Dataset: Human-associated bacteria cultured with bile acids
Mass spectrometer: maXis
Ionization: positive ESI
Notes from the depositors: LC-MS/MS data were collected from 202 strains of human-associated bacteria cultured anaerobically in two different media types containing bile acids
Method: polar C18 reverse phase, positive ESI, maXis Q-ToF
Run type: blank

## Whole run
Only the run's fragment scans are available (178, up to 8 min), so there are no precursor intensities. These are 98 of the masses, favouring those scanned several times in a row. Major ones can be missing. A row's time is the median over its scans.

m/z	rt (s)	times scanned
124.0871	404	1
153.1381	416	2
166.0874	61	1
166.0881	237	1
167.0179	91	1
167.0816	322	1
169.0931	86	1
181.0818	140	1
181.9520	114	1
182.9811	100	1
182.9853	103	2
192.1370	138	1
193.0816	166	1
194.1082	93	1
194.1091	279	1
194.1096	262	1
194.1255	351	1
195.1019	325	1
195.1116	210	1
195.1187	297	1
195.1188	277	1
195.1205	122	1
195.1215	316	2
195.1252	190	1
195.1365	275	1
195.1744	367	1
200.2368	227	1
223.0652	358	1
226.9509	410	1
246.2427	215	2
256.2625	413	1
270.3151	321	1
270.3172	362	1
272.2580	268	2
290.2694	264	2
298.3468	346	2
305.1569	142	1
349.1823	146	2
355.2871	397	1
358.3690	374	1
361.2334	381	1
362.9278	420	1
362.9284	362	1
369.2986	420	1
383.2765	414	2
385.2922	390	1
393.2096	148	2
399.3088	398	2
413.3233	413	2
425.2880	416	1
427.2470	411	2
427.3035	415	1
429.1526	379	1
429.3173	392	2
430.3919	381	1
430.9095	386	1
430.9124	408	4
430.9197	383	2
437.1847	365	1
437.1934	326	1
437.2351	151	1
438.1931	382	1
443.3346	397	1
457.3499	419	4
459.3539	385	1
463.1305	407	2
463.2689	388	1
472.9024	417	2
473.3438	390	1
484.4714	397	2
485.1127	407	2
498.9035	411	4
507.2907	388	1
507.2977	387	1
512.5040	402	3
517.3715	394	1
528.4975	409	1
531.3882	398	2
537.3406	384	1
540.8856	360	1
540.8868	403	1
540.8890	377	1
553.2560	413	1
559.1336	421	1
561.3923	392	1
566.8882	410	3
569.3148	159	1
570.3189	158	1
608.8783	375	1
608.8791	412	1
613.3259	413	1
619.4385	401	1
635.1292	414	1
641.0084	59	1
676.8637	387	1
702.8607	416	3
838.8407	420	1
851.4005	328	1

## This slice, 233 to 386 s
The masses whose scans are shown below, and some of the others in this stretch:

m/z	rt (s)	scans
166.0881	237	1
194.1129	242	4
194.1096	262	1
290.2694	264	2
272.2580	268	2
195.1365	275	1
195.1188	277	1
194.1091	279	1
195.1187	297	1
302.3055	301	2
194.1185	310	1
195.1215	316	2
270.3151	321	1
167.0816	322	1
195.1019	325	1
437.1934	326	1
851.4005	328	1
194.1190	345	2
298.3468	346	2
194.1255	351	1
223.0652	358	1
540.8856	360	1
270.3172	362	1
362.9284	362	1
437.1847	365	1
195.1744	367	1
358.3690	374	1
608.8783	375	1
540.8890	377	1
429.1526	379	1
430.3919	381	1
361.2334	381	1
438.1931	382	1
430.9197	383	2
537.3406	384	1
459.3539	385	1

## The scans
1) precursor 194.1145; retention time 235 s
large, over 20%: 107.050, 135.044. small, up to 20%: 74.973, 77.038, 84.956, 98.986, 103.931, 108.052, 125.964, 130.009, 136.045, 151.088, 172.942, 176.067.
Unassigned.

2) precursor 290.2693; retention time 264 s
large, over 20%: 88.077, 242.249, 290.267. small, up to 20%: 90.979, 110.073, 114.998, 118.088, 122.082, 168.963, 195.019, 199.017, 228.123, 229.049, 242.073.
Best ion formula, uncertain: C16H36NO3+. Confidence 0.70.
Fragment ions: 242.249 C15H32NO+ loss of CH4O2 | 290.267 C16H36NO3+ precursor

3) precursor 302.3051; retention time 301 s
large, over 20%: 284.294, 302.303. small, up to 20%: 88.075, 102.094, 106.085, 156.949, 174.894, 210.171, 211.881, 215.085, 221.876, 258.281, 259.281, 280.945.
Ion formula C18H40NO2+; adduct and structure open.

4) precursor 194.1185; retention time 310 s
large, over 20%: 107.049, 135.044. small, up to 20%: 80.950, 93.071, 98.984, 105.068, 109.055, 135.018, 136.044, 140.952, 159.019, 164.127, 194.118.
Ion formula C11H16NO2+; adduct and structure open. This scan alone may not settle the call. Confidence 0.97.
Fragment ions: 93.071 C7H9+ | 107.049 C7H7O+ loss of C4H9NO | 135.044 C8H7O2+ loss of C3H9N | 194.118 C11H16NO2+ precursor

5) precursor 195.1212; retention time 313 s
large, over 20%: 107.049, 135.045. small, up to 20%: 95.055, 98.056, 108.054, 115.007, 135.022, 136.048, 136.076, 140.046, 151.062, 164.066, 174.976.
Ion formula C11H16NO2+; adduct and structure open. The selected precursor is its M+1 isotope peak. Confidence 0.97.

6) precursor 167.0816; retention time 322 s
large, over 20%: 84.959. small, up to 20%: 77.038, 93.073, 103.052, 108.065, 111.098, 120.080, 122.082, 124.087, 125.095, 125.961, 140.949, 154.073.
Fragments with one fitting formula: 122.082 C4H12NO3+, 120.080 C8H10N+, 77.038 C6H5+.

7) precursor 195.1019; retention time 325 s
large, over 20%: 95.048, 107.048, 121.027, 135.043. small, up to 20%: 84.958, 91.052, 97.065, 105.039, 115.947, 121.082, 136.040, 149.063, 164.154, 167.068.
Ion C11H15O3+, likely [M+H]+ of C11H14O3; structure open. This scan alone may not settle the call. Confidence 0.75.
Fragment ions: 97.065 C6H9O+ loss of C5H6O2 | 121.027 C7H5O2+ loss of C4H10O | 135.043 C8H7O2+ loss of C3H8O

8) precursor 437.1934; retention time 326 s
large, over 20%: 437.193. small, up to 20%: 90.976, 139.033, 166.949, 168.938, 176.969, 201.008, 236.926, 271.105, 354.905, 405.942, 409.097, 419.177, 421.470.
Best ion formula, uncertain: C24H30NaO6+. This scan alone may not settle the call.

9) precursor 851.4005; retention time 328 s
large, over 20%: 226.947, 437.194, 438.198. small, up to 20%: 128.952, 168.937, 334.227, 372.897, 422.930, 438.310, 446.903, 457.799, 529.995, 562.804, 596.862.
Best ion formula, uncertain: C48H60NaO12+. This scan alone may not settle the call. Some main peaks are unassigned, so the spectrum may be mixed.

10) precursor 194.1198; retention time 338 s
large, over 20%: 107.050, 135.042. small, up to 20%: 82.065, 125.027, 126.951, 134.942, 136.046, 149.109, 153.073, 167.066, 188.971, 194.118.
Fragments with one fitting formula: 107.050 C7H7O+.

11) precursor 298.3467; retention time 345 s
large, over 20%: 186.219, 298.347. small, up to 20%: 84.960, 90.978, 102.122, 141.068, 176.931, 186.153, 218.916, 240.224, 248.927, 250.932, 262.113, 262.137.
Ion formula C20H44N+; adduct and structure open. This scan alone may not settle the call.

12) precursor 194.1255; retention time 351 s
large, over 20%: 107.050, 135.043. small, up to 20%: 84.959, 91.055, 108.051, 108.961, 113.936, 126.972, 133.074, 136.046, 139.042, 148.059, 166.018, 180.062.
No confident match or formula.

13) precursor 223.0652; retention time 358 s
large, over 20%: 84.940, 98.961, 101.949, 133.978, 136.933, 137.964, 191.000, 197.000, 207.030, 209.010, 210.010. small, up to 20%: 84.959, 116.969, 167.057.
Likely siloxane background ion. This scan alone may not settle the call. Confidence 0.93.

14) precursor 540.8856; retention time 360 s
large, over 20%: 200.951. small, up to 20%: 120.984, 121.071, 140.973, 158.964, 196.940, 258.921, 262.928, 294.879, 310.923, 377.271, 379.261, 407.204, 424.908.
Likely inorganic or metal-containing ion. Confidence 0.65.

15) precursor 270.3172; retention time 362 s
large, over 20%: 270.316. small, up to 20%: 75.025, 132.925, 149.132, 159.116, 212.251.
Best ion formula, uncertain: C18H40N+. This scan alone may not settle the call.

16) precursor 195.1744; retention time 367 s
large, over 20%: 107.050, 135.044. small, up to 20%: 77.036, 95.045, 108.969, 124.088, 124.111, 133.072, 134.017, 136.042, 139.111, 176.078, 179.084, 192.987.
Ion formula C13H23O+; adduct and structure open. This scan alone may not settle the call. Some main peaks are unassigned, so the spectrum may be mixed.

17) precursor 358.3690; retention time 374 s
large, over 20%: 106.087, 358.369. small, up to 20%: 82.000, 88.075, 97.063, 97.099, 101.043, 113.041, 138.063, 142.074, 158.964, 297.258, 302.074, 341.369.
Best ion formula, uncertain: C22H48NO2+.

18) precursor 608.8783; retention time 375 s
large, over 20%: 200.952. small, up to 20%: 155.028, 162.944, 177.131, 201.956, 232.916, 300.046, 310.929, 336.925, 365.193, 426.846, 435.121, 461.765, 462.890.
Likely inorganic or metal-containing ion. This scan alone may not settle the call. Confidence 0.74.

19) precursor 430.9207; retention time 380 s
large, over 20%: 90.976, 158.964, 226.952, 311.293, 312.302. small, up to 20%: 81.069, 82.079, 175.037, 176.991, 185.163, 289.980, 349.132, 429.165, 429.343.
Likely inorganic or metal-containing ion. This scan alone may not settle the call. Confidence 0.68.

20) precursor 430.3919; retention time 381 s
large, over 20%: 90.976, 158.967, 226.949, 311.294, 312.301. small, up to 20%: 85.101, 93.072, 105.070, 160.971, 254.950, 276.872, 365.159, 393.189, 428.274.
Best ion formula, uncertain: C25H52NO4+. This scan alone may not settle the call. Some main peaks are unassigned, so the spectrum may be mixed.

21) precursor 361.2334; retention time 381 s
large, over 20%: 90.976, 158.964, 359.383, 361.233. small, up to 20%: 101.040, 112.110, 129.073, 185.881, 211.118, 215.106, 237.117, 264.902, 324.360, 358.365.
Best ion formula, uncertain: C20H34NaO4+. This scan alone may not settle the call. Some main peaks are unassigned, so the spectrum may be mixed.

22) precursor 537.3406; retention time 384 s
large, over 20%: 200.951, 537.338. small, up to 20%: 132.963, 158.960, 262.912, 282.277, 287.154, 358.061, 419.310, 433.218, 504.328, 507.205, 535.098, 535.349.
Best ion formula, uncertain: C28H50NaO8+. This scan alone may not settle the call.

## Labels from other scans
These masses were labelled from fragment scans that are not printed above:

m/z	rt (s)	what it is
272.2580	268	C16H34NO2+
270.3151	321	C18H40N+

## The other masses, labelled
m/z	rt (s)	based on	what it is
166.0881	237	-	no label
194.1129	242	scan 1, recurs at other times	no label (perhaps background, or a peak's tail)
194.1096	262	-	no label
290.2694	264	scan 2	tentatively C16H36NO3+
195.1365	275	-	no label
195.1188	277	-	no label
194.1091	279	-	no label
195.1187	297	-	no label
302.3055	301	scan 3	probably C18H40NO2+
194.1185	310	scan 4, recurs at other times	probably C11H16NO2+ (perhaps background, or a peak's tail)
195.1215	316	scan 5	perhaps an isotope peak of C11H16NO2+
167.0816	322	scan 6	no label
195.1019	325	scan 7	probably C11H14O3 [M+H]+
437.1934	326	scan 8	tentatively C24H30NaO6+
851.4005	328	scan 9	tentatively C48H60NaO12+ (the spectrum may be mixed)
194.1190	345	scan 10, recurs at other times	no label (perhaps background, or a peak's tail)
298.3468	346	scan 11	probably C20H44N+
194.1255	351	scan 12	no label
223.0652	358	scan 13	probably a siloxane background ion
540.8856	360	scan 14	probably an inorganic or metal-containing ion
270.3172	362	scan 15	tentatively C18H40N+
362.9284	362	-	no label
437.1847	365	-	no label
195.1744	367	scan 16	probably C13H23O+ (the spectrum may be mixed)
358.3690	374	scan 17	tentatively C22H48NO2+
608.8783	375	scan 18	probably an inorganic or metal-containing ion
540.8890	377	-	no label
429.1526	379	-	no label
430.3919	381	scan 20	tentatively C25H52NO4+ (the spectrum may be mixed)
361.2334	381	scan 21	tentatively C20H34NaO4+ (the spectrum may be mixed)
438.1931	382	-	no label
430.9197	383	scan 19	probably an inorganic or metal-containing ion
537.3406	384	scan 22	tentatively C28H50NaO8+
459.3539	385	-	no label